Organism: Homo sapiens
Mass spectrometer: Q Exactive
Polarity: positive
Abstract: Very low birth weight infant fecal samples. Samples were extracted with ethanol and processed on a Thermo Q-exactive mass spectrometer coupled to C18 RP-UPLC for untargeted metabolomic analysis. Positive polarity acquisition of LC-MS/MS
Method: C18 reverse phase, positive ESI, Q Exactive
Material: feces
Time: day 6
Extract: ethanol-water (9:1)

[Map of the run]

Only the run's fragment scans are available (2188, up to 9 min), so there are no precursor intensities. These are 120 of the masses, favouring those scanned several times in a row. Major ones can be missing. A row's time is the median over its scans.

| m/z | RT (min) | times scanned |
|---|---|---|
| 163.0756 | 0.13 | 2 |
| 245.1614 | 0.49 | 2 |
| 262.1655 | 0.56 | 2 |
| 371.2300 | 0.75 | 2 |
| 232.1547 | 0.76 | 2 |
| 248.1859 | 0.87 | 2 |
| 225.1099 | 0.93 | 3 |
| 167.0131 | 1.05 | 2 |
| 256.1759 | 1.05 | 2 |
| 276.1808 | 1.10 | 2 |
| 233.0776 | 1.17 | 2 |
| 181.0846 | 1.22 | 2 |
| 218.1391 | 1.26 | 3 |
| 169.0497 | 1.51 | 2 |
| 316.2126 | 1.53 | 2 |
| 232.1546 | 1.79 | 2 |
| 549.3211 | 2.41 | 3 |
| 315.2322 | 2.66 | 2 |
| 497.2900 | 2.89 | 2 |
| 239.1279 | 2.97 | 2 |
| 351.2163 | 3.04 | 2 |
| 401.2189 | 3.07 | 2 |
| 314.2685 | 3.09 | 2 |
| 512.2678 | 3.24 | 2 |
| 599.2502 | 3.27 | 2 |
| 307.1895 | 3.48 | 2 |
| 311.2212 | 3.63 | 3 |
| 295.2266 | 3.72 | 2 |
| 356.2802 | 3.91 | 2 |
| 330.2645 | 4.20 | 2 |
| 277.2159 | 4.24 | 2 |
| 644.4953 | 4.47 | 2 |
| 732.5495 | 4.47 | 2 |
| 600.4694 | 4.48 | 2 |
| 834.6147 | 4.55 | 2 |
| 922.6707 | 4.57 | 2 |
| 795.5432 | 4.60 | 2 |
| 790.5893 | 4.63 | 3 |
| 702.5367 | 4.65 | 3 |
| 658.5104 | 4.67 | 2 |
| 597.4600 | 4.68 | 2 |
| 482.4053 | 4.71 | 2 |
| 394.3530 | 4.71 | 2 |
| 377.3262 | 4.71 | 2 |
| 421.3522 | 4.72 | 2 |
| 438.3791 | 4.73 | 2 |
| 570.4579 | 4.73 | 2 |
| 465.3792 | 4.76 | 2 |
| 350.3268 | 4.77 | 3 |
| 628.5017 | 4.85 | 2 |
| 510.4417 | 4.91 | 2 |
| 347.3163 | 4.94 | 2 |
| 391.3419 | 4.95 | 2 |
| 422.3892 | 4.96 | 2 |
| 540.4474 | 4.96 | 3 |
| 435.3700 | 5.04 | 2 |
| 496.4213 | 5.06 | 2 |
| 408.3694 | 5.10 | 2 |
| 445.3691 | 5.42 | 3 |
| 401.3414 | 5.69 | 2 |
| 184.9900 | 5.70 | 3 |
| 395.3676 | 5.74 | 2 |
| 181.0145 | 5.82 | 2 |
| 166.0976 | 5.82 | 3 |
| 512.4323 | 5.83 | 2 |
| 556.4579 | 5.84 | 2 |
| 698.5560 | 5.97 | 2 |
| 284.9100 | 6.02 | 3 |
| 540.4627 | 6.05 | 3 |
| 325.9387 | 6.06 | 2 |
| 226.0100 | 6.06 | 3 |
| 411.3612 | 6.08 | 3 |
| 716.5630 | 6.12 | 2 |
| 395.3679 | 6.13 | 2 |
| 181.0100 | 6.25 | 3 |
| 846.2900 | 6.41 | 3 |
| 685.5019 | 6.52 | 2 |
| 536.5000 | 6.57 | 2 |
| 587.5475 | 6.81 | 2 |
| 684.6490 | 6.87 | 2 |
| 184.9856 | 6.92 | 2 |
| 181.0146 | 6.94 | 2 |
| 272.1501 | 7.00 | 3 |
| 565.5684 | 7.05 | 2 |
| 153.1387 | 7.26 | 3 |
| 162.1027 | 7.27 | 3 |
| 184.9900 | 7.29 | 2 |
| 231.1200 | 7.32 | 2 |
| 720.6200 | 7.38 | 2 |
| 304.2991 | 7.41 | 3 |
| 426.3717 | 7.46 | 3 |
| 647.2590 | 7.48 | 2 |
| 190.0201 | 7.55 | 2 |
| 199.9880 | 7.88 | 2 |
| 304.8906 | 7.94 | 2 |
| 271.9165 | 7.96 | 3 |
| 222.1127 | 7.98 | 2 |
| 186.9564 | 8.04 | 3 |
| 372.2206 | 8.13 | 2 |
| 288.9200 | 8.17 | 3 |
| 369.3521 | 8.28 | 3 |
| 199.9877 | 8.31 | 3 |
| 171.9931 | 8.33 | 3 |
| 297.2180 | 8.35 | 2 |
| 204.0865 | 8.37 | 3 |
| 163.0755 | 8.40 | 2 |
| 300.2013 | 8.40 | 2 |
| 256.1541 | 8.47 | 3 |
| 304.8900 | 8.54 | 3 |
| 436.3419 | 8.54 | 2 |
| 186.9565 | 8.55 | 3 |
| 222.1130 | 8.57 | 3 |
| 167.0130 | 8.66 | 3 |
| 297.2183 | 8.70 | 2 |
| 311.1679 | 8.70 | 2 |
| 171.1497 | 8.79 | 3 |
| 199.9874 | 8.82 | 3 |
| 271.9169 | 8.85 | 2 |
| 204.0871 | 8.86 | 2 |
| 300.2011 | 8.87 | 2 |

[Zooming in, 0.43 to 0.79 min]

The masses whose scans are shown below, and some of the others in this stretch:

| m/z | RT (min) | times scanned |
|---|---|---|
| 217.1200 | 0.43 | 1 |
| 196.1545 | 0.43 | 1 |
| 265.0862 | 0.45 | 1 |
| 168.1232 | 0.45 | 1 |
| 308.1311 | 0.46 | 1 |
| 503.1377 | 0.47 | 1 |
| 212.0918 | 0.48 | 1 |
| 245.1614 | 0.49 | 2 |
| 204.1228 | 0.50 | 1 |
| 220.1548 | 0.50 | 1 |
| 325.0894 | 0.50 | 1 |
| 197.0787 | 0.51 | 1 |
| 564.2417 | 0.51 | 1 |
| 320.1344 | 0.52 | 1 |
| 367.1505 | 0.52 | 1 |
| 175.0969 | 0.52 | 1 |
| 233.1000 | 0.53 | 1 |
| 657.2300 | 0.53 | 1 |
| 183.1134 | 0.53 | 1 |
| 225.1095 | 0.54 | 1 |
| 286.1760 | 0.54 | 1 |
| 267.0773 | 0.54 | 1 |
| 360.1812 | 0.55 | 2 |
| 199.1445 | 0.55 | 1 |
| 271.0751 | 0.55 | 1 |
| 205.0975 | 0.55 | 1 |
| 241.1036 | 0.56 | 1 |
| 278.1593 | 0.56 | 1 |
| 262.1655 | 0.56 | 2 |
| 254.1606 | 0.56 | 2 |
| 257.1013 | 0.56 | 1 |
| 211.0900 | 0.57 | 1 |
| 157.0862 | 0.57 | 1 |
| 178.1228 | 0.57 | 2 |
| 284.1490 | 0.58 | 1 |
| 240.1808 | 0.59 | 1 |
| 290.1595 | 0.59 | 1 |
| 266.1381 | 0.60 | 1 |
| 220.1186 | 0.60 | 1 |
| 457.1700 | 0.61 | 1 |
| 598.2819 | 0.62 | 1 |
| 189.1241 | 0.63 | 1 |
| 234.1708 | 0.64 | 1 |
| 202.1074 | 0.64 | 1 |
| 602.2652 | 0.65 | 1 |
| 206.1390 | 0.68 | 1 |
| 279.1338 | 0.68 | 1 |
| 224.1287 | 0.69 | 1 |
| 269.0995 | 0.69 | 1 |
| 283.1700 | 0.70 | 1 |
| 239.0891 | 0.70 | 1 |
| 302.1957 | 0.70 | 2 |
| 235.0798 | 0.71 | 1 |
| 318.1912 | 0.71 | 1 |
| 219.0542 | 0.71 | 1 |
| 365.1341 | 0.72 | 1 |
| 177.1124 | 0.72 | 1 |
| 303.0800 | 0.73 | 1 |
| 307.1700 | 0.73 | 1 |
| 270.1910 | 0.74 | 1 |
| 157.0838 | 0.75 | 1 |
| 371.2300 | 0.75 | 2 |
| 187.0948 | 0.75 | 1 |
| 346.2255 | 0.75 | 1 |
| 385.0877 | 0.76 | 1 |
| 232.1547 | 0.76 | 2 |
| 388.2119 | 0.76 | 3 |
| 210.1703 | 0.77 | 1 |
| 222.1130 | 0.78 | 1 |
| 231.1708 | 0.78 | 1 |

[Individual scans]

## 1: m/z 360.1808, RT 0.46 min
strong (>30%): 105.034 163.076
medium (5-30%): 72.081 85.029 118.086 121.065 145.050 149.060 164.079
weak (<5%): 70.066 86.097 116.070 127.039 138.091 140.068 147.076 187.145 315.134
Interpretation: [M+NH4]+ of C20H22O5; best candidate, uncertain: Di(propylene glycol) dibenzoate, CC(COCC(C)OC(=O)c1ccccc1)OC(=O)c1ccccc1. Confidence 0.58. Class: Benzene and substituted derivatives.
Annotated peaks:
- 85.029 C4H5O2+
- 105.034 C7H5O+
- 121.065 C8H9O+
- 145.050 C6H9O4+
- 149.060 C9H9O2+
- 163.076 C10H11O2+
Chance of each structure for C20H22O5 [M+NH4]+:
- 0.58 Di(propylene glycol) dibenzoate, CC(COCC(C)OC(=O)c1ccccc1)OC(=O)c1ccccc1
- 0.14 2-(2-benzoyloxypropoxy)propyl benzoate, CC(COC(=O)c1ccccc1)OCC(C)OC(=O)c1ccccc1
- 0.06 2-(1-benzoyloxypropan-2-yloxy)propyl benzoate, CC(COC(=O)c1ccccc1)OC(C)COC(=O)c1ccccc1
- 0.04 3-(3-benzoyloxypropoxy)propyl benzoate, O=C(OCCCOCCCOC(=O)c1ccccc1)c1ccccc1
- 0.18 something else

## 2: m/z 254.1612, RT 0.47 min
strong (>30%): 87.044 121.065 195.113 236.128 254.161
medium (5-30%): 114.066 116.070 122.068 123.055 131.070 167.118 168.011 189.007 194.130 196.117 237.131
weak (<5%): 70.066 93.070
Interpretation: Tentative composition C10H24NO6+. A better scan would help confirm this.

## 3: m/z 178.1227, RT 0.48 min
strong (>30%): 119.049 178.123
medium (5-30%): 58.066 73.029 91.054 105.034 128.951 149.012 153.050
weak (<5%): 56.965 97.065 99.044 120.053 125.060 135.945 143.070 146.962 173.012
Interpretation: Likely formula C11H16NO ([M]+, ion C11H16NO+). Confidence 0.80.
Annotated peaks:
- 58.066 C3H8N+
- 91.054 C7H7+ (C4H9NO lost)
- 97.065 C6H9O+ (C5H7N lost)
- 105.034 C7H5O+ (C4H11N lost)
- 119.049 C8H7O+ (C3H9N lost)
- 178.123 precursor
Chance of each structure for C11H16NO [M]+:
- 0.50 trimethyl(phenacyl)azanium, C[N+](C)(C)CC(=O)c1ccccc1
- 0.50 something else

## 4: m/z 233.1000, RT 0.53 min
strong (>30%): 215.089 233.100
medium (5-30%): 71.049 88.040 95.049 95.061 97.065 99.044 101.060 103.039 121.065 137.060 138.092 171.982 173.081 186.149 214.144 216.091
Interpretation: Likely formula C8H18O6 ([M+Na]+, ion C8H18NaO6+). A better scan would help confirm this. Confidence 0.90.
Annotated peaks:
- 71.049 C4H7O+
- 95.049 C6H7O+
- 99.044 C5H7O2+
- 101.060 C5H9O2+
- 103.039 C4H7O3+
- 121.065 C8H9O+
- 137.060 C8H9O2+
- 173.081 C8H13O4+
- 215.089 C8H16NaO5+ (H2O lost)
- 233.100 precursor

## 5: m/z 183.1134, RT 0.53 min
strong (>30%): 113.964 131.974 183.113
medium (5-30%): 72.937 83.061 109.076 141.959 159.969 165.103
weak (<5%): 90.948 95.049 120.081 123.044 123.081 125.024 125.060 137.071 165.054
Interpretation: Tentative composition C9H15N2O2+. This ion alone may not settle the call. Some main peaks are unassigned, so the spectrum may be mixed.

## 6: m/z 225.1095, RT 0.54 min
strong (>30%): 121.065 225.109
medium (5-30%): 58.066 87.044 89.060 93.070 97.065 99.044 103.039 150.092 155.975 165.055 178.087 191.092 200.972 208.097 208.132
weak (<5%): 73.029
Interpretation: Tentative composition C10H18NaO4+. A better scan would help confirm this.

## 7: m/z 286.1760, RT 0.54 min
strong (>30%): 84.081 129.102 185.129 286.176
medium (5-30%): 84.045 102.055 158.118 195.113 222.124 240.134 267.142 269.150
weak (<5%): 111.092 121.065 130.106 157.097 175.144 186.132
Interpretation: Likely formula C13H23N3O4 ([M+H]+, ion C13H24N3O4+). A better scan would help confirm this. Confidence 0.78.
Annotated peaks:
- 84.045 C4H6NO+
- 84.081 C5H10N+
- 102.055 C4H8NO2+
- 111.092 C6H11N2+
- 121.065 C8H9O+
- 129.102 C6H13N2O+
- 157.097 C7H13N2O2+
- 158.118 C8H16NO2+
- 175.144 C8H19N2O2+
- 185.129 C9H17N2O2+
- 195.113 C10H15N2O2+ (C3H9NO2 lost)
- 222.124 C11H16N3O2+
- 240.134 C11H18N3O3+ (C2H6O lost)
- 269.150 C13H21N2O4+ (NH3 lost)
- 286.176 precursor
Chance of each structure for C13H23N3O4 [M+H]+:
- 0.37 Ala-Val-Pro, CC(N)C(=O)NC(C(=O)N1CCCC1C(=O)O)C(C)C
- 0.03 Val-Ala-Pro, CC(NC(=O)C(N)C(C)C)C(=O)N1CCCC1C(=O)O
- 0.03 CC(C)CC(N)C(=O)NCC(=O)N1CCCC1C(=O)O
- 0.57 something else

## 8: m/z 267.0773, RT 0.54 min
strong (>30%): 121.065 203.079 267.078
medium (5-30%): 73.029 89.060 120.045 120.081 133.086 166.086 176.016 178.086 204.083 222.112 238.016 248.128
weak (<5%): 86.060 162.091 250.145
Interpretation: Likely formula C10H16N2O3S ([M+Na]+, ion C10H16N2NaO3S+). A better scan would help confirm this. Confidence 0.88.
Annotated peaks:
- 73.029 C3H5O2+
- 86.060 C4H8NO+
- 89.060 C4H9O2+
- 120.045 C7H6NO+
- 120.081 C8H10N+
- 121.065 C8H9O+
- 133.086 C6H13O3+
- 162.091 C10H12NO+
- 166.086 C9H12NO2+
- 176.016 C9H6NOS+
- 178.086 C10H12NO2+
- 203.079 C9H12N2NaO2+ (CH4OS lost)
- 267.078 precursor
Chance of each structure for C10H16N2O3S [M+Na]+:
- 0.28 Cyclo(L-Pro-OMet), C[S+]([O-])CCC1NC(=O)C2CCCN2C1=O
- 0.72 something else

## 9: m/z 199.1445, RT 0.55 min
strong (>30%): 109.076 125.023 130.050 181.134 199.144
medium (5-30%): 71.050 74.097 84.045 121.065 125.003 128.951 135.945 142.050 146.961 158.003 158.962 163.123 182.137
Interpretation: Likely formula C10H18N2O2 ([M+H]+, ion C10H19N2O2+).

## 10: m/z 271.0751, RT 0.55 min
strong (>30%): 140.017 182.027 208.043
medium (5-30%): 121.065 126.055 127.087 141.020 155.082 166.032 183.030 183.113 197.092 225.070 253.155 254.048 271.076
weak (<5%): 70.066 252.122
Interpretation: [M+H]+ of C11H14N2O4S, probably 3-(Cystein-S-yl)paracetamol, CC(=O)Nc1ccc(O)c(SCC(N)C(=O)O)c1. Confidence 0.74. Class: Carboxylic acids and derivatives.
Annotated peaks:
- 70.066 C4H8N+
- 121.065 C8H9O+
- 126.055 C6H8NO2+
- 127.087 C6H11N2O+
- 140.017 C6H6NOS+
- 155.082 C7H11N2O2+
- 166.032 C8H8NOS+
- 182.027 C8H8NO2S+ (piece *Sc1cc(NC(C)=O)ccc1O)
- 183.113 C9H15N2O2+ (C2O2S lost)
- 197.092 C9H13N2O3+ (C2H2OS lost)
- 208.043 C10H10NO2S+ (CH5NO2 lost)
- 225.070 C10H13N2O2S+ (CH2O2 lost)
- 254.048 C11H12NO4S+ (NH3 lost)
- 271.076 precursor
Chance of each structure for C11H14N2O4S [M+H]+:
- 0.74 3-(Cystein-S-yl)paracetamol, CC(=O)Nc1ccc(O)c(SCC(N)C(=O)O)c1
- 0.26 something else

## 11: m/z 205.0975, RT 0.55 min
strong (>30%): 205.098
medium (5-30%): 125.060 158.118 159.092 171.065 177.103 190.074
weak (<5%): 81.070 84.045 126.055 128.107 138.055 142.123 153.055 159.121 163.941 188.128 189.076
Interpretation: Likely formula C11H12N2O2 ([M+H]+, ion C11H13N2O2+). Confidence 0.82.
Annotated peaks:
- 81.070 C6H9+
- 84.045 C4H6NO+
- 125.060 C7H9O2+ (C4H4N2 lost)
- 126.055 C6H8NO2+ (C5H5N lost)
- 138.055 C7H8NO2+ (C4H5N lost)
- 159.092 C10H11N2+ (CH2O2 lost)
- 177.103 C10H13N2O+ (CO lost)
- 190.074 C10H10N2O2+•
- 205.098 precursor

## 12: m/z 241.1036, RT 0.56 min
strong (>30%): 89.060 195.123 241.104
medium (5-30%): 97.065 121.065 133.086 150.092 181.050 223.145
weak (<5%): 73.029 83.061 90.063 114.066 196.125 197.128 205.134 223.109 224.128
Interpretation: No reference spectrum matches. No confident formula. Fragments with one fitting formula: 89.060 C4H9O2+, 73.029 C3H5O2+.

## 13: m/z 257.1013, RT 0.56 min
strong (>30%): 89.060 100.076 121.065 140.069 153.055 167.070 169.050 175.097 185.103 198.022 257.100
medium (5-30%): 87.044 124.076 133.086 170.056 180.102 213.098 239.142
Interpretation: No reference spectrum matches. No confident formula. Fragments with one fitting formula: 89.060 C4H9O2+, 87.044 C4H7O2+.

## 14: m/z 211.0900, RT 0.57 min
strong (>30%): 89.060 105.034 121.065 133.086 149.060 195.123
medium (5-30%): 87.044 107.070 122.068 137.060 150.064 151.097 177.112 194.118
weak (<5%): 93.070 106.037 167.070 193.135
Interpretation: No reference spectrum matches. No confident formula.

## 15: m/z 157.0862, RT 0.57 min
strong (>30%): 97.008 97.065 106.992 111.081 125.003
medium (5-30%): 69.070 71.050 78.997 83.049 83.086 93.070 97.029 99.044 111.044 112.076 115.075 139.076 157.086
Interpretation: Likely formula C8H12O3 ([M+H]+, ion C8H13O3+). Some main peaks are unassigned, so the spectrum may be mixed.

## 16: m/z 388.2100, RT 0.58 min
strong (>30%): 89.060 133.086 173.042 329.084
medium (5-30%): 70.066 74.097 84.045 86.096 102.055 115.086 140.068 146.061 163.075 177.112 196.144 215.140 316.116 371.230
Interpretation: Tentative composition C22H30NO5+. A better scan would help confirm this. Confidence 0.74.
Annotated peaks:
- 70.066 C4H8N+
- 74.097 C4H12N+
- 84.045 C4H6NO+
- 86.096 C5H12N+
- 102.055 C4H8NO2+
- 146.061 C9H8NO+
- 163.075 C10H11O2+

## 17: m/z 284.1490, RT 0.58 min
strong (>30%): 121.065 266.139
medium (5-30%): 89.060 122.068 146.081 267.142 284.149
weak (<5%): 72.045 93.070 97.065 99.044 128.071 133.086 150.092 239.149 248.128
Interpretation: Likely formula C14H21NO5 ([M+H]+, ion C14H22NO5+). Confidence 0.91.
Annotated peaks:
- 89.060 C4H9O2+
- 121.065 C8H9O+
- 146.081 C6H12NO3+
- 266.139 C14H20NO4+ (H2O lost)
- 284.149 precursor

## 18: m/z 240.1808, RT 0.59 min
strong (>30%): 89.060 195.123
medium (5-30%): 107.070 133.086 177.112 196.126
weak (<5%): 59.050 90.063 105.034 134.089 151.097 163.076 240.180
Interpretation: [M+NH4]+ of C10H22O5, probably 3,6,9,12-Tetraoxatetradecan-1-ol, CCOCCOCCOCCOCCO. Confidence 0.73. Class: Organooxygen compounds.
Annotated peaks:
- 89.060 C4H9O2+
- 107.070 C4H11O3+ (piece *OCCOCCO)
- 151.097 C6H15O4+ (piece *OCCOCCOCCO)
- 177.112 C8H17O4+
- 195.123 C8H19O5+ (C2H7N lost)
- 240.180 precursor
Chance of each structure for C10H22O5 [M+NH4]+:
- 0.73 3,6,9,12-Tetraoxatetradecan-1-ol, CCOCCOCCOCCOCCO
- 0.27 something else

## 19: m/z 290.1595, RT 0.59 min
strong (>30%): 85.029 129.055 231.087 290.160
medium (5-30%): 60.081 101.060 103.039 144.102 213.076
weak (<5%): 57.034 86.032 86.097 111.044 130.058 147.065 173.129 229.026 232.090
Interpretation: Tentatively the lipid CAR 6:1;O2 (C13H23NO6, [M+H]+). Confidence 0.71.
Annotated peaks:
- 60.081 C3H10N+
- 85.029 C4H5O2+
- 101.060 C5H9O2+
- 103.039 C4H7O3+
- 129.055 C6H9O3+
- 144.102 C7H14NO2+
- 213.076 C10H13O5+
- 231.087 C10H15O6+ (C3H9N lost)
- 290.160 precursor

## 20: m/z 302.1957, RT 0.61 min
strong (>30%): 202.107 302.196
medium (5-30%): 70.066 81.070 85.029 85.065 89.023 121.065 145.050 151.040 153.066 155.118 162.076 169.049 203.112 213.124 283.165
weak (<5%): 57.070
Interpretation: [M+H]+ of C15H27NO5; best candidate, uncertain: CC1(C)CC(OC(=O)CCC(=O)O)CC(C)(C)N1CCO. A better scan would help confirm this. Confidence 0.63.
Annotated peaks:
- 57.070 C4H9+
- 70.066 C4H8N+
- 81.070 C6H9+
- 85.029 C4H5O2+
- 85.065 C5H9O+
- 89.023 C3H5O3+
- 121.065 C8H9O+
- 145.050 C6H9O4+
- 151.040 C8H7O3+
- 162.076 C6H12NO4+
- 202.107 C9H16NO4+
- 302.196 precursor
Chance of each structure for C15H27NO5 [M+H]+:
- 0.63 CC1(C)CC(OC(=O)CCC(=O)O)CC(C)(C)N1CCO
- 0.37 something else

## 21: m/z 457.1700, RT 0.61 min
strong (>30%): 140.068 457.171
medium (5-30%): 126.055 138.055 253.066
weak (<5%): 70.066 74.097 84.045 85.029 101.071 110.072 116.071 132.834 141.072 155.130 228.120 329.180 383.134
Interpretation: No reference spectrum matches. No confident formula. Fragments with one fitting formula: 116.071 C5H10NO2+, 101.071 C4H9N2O+, 85.029 C4H5O2+, 84.045 C4H6NO+, 74.097 C4H12N+, 70.066 C4H8N+.

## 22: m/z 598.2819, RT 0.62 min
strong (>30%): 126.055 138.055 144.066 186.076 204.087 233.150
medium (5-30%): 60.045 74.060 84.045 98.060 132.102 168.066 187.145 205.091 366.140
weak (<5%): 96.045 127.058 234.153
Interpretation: Likely formula C24H43N3O14 ([M+H]+, ion C24H44N3O14+). Confidence 1.00. Class: Organooxygen compounds.
Annotated peaks:
- 60.045 C2H6NO+
- 74.060 C3H8NO+
- 84.045 C4H6NO+
- 98.060 C5H8NO+
- 126.055 C6H8NO2+
- 132.102 C6H14NO2+
- 138.055 C7H8NO2+
- 144.066 C6H10NO3+
- 168.066 C8H10NO3+
- 186.076 C8H12NO4+
- 187.145 C9H19N2O2+
- 204.087 C8H14NO5+
- 233.150 C10H21N2O4+
- 366.140 C14H24NO10+
Chance of each structure for C24H43N3O14 [M+H]+:
- 0.08 CCC(C)C(NC(=O)C(N)C(C)OC1OC(CO)C(O)C(OC2OC(CO)C(O)C(O)C2O)C1NC(C)=O)C(=O)O (in silico)
- 0.04 CC(=O)NC1C(OC(C)C(N)C(=O)NC(CC(C)C)C(=O)O)OC(CO)C(O)C1OC1OC(CO)C(O)C(O)C1O (in silico)
- 0.88 something else

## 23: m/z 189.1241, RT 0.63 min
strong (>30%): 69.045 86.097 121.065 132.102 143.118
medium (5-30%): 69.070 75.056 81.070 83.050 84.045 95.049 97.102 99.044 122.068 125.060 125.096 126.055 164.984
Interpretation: Likely formula C8H16N2O3 ([M+H]+, ion C8H17N2O3+). Confidence 0.97. Class: Carboxylic acids and derivatives.
Annotated peaks:
- 69.045 C3H5N2+
- 69.070 C5H9+
- 75.056 C2H7N2O+
- 81.070 C6H9+
- 83.050 C5H7O+
- 84.045 C4H6NO+
- 86.097 C5H12N+
- 95.049 C6H7O+
- 97.102 C7H13+ (CH4N2O3 lost)
- 99.044 C5H7O2+ (C3H10N2O lost)
- 125.060 C7H9O2+
- 126.055 C6H8NO2+
- 132.102 C6H14NO2+ (C2H3NO lost)
- 143.118 C7H15N2O+ (CH2O2 lost)
Chance of each structure for C8H16N2O3 [M+H]+:
- 0.14 Gly-Ile, CCC(C)C(NC(=O)CN)C(=O)O
- 0.04 Gly-Leu, CC(C)CC(NC(=O)CN)C(=O)O
- 0.82 something else

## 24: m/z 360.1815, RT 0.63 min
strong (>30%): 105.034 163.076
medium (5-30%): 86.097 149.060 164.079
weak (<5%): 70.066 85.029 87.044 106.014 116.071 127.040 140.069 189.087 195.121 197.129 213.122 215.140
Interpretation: [M+NH4]+ of C20H22O5; best candidate, uncertain: Di(propylene glycol) dibenzoate, CC(COCC(C)OC(=O)c1ccccc1)OC(=O)c1ccccc1. Confidence 0.61. Class: Benzene and substituted derivatives.
Annotated peaks:
- 105.034 C7H5O+
- 149.060 C9H9O2+
- 163.076 C10H11O2+
Chance of each structure for C20H22O5 [M+NH4]+:
- 0.61 Di(propylene glycol) dibenzoate, CC(COCC(C)OC(=O)c1ccccc1)OC(=O)c1ccccc1
- 0.14 2-(2-benzoyloxypropoxy)propyl benzoate, CC(COC(=O)c1ccccc1)OCC(C)OC(=O)c1ccccc1
- 0.06 2-(1-benzoyloxypropan-2-yloxy)propyl benzoate, CC(COC(=O)c1ccccc1)OC(C)COC(=O)c1ccccc1
- 0.04 3-(3-benzoyloxypropoxy)propyl benzoate, O=C(OCCCOCCCOC(=O)c1ccccc1)c1ccccc1
- 0.15 something else

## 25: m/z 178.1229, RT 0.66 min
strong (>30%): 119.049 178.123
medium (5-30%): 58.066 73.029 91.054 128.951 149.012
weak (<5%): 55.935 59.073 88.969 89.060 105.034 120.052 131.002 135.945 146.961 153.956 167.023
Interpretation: Likely formula C11H16NO ([M]+, ion C11H16NO+). Confidence 0.83.
Annotated peaks:
- 58.066 C3H8N+
- 91.054 C7H7+ (C4H9NO lost)
- 105.034 C7H5O+ (C4H11N lost)
- 119.049 C8H7O+ (C3H9N lost)
- 178.123 precursor
Chance of each structure for C11H16NO [M]+:
- 0.52 trimethyl(phenacyl)azanium, C[N+](C)(C)CC(=O)c1ccccc1
- 0.48 something else

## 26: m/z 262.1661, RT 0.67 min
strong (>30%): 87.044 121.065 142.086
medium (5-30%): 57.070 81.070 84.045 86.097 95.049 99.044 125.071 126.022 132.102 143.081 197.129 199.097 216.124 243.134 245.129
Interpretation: Tentative composition C12H24NO5+. A better scan would help confirm this. Confidence 0.70.
Annotated peaks:
- 57.070 C4H9+
- 81.070 C6H9+
- 84.045 C4H6NO+
- 86.097 C5H12N+
- 87.044 C4H7O2+
- 95.049 C6H7O+
- 99.044 C5H7O2+
- 121.065 C8H9O+
- 132.102 C6H14NO2+
- 142.086 C7H12NO2+
- 199.097 C10H15O4+
- 216.124 C10H18NO4+ (C2H6O lost)

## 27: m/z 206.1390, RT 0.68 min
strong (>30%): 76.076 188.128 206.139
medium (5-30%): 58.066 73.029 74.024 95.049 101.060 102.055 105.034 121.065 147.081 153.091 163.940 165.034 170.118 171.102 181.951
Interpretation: Composition C9H20NO4+; not identified further. Confidence 1.00.
Annotated peaks:
- 58.066 C3H8N+
- 73.029 C3H5O2+
- 74.024 C2H4NO2+
- 76.076 C3H10NO+
- 95.049 C6H7O+
- 101.060 C5H9O2+
- 102.055 C4H8NO2+
- 105.034 C7H5O+
- 121.065 C8H9O+
- 153.091 C9H13O2+ (2 H2O + NH3 lost)
- 170.118 C9H16NO2+ (2 H2O lost)
- 171.102 C9H15O3+ (H2O + NH3 lost)
- 188.128 C9H18NO3+ (H2O lost)
- 206.139 precursor

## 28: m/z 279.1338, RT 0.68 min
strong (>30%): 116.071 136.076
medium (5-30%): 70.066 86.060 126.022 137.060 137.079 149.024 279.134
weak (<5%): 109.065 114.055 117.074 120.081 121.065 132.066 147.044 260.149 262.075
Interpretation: [M+H]+ of C14H18N2O4. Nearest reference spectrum tyrosyl-proline, NC(Cc1ccc(O)cc1)C(=O)N1CCCC1C(=O)O; the fit is partial, so an isomer is as likely. Belongs to Organic acids and derivatives / Carboxylic acids and derivatives.
Annotated peaks:
- 70.066 C4H8N+
- 114.055 C5H8NO2+
- 116.071 C5H10NO2+
- 120.081 C8H10N+
- 121.065 C8H9O+
- 136.076 C8H10NO+
- 147.044 C9H7O2+
- 149.024 C8H5O3+
- 279.134 precursor

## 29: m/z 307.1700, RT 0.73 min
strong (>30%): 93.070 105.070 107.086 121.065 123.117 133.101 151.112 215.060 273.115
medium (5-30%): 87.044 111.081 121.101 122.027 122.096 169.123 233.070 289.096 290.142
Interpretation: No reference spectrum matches. Candidate ion formulas, none certain: C21H23O2+ 0.68. Assuming C21H23O2+: fragment formulas: 169.123 C10H17O2+, 151.112 C10H15O+, 133.101 C10H13+, 123.117 C9H15+, 121.101 C9H13+, 121.065 C8H9O+, 111.081 C7H11O+, 107.086 C8H11+, 105.070 C8H9+, 93.070 C7H9+, 87.044 C4H7O2+.

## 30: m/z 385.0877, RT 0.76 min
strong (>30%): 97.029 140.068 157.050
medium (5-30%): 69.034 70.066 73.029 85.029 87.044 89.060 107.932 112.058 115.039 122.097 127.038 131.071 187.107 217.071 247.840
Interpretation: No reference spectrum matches. No confident formula. Fragments with one fitting formula: 131.071 C6H11O3+, 122.097 C8H12N+, 115.039 C5H7O3+, 89.060 C4H9O2+, 87.044 C4H7O2+, 85.029 C4H5O2+, 73.029 C3H5O2+, 70.066 C4H8N+, 69.034 C4H5O+.

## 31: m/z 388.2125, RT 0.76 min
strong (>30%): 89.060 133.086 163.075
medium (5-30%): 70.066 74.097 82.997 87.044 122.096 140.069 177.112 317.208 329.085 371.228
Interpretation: Tentative composition C22H30NO5+. Confidence 0.64.
Annotated peaks:
- 70.066 C4H8N+
- 74.097 C4H12N+
- 87.044 C4H7O2+
- 122.096 C8H12N+
- 163.075 C10H11O2+

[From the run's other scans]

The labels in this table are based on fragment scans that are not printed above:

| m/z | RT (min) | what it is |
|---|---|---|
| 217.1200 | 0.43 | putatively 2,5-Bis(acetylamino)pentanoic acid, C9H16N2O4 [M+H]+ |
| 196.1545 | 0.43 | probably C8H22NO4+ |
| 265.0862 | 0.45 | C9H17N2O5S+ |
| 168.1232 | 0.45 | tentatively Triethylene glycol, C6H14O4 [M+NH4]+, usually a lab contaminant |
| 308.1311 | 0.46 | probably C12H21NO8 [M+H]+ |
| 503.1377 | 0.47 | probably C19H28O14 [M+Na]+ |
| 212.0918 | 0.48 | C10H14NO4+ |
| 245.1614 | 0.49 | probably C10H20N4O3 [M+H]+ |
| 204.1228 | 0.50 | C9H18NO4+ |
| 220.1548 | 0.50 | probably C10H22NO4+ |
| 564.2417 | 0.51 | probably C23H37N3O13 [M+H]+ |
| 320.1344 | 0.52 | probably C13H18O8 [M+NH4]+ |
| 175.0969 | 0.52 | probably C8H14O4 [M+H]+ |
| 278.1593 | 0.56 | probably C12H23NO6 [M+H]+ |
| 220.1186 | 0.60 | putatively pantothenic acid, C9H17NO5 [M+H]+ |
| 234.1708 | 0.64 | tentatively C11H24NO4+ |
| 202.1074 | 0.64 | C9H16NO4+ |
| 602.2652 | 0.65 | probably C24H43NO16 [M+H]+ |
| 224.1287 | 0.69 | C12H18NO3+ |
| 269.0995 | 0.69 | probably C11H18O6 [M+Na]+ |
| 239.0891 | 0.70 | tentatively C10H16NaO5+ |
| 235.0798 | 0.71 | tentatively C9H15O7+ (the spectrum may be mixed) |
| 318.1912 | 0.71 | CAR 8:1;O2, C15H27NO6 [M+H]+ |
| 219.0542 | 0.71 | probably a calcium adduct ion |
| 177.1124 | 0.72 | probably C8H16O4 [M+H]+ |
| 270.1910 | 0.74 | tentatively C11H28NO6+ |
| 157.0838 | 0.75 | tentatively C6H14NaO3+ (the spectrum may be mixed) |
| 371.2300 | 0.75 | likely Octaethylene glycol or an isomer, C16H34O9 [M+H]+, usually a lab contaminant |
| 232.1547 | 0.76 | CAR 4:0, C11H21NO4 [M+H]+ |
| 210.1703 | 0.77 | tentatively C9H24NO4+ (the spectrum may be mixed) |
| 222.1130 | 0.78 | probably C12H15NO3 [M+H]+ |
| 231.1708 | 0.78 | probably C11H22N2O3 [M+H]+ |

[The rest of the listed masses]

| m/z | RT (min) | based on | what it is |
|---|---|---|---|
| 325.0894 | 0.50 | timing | probably [M+Na]+ of the molecule that gives 320.1344 (C13H18O8) |
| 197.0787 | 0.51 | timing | probably [M+Na]+ of the molecule that gives 175.0969 (C8H14O4) |
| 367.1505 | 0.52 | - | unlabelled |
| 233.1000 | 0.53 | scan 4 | probably C8H18O6 [M+Na]+ |
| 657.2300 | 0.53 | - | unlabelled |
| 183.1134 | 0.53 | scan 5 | tentatively C9H15N2O2+ (the spectrum may be mixed) |
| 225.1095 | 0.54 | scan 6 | tentatively C10H18NaO4+ |
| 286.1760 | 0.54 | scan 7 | probably C13H23N3O4 [M+H]+ |
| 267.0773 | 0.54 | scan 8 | probably C10H16N2O3S [M+Na]+ |
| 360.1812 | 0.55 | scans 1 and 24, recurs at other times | tentatively Di(propylene glycol) dibenzoate, C20H22O5 [M+NH4]+, usually a lab contaminant (perhaps background, or a peak's tail) |
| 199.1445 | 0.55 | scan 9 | probably C10H18N2O2 [M+H]+ |
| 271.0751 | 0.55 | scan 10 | likely 3-(Cystein-S-yl)paracetamol, C11H14N2O4S [M+H]+ |
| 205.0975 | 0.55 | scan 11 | probably C11H12N2O2 [M+H]+ |
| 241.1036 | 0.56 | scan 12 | unlabelled |
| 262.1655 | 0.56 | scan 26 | tentatively C12H24NO5+ |
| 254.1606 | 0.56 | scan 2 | tentatively C10H24NO6+ |
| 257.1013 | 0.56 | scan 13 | unlabelled |
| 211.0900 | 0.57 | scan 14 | unlabelled |
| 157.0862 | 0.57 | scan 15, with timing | probably [M+H-H2O]+ of the molecule that gives 175.0969 (C8H14O4) |
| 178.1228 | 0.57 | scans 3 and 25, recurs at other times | probably C11H16NO [M]+ (perhaps background, or a peak's tail) |
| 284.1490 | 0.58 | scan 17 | probably C14H21NO5 [M+H]+ |
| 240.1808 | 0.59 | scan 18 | likely 3,6,9,12-Tetraoxatetradecan-1-ol, C10H22O5 [M+NH4]+, usually a lab contaminant |
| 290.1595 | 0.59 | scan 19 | tentatively CAR 6:1;O2, C13H23NO6 [M+H]+ |
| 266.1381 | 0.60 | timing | probably [M+H-H2O]+ of the molecule that gives 284.1490 (C14H21NO5) |
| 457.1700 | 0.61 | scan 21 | unlabelled |
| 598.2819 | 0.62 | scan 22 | probably C24H43N3O14 [M+H]+ |
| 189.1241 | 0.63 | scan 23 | probably C8H16N2O3 [M+H]+ |
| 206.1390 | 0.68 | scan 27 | C9H20NO4+ |
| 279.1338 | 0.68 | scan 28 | tentatively tyrosyl-proline or an isomer, C14H18N2O4 [M+H]+ |
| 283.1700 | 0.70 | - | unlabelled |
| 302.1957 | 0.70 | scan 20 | tentatively CC1(C)CC(OC(=O)CCC(=O)O)CC(C)(C)N1CCO, C15H27NO5 [M+H]+, usually a lab contaminant |
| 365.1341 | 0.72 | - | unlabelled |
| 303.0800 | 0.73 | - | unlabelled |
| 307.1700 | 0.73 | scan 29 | unlabelled |
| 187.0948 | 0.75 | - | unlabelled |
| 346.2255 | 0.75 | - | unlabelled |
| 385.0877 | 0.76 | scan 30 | unlabelled |
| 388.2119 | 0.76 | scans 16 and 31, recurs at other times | tentatively C22H30NO5+ (perhaps background, or a peak's tail) |

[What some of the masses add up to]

- At 0.52 min, 2 masses probably come from one molecule, C13H18O8: 320.1344 [M+NH4]+ and 325.0894 [M+Na]+.
- At 0.52 min, 3 masses probably come from one molecule, C8H14O4: 175.0969 [M+H]+, 197.0787 [M+Na]+ and 157.0862 [M+H-H2O]+.
- At 0.58 min, 2 masses probably come from one molecule, C14H21NO5: 284.1490 [M+H]+ and 266.1381 [M+H-H2O]+.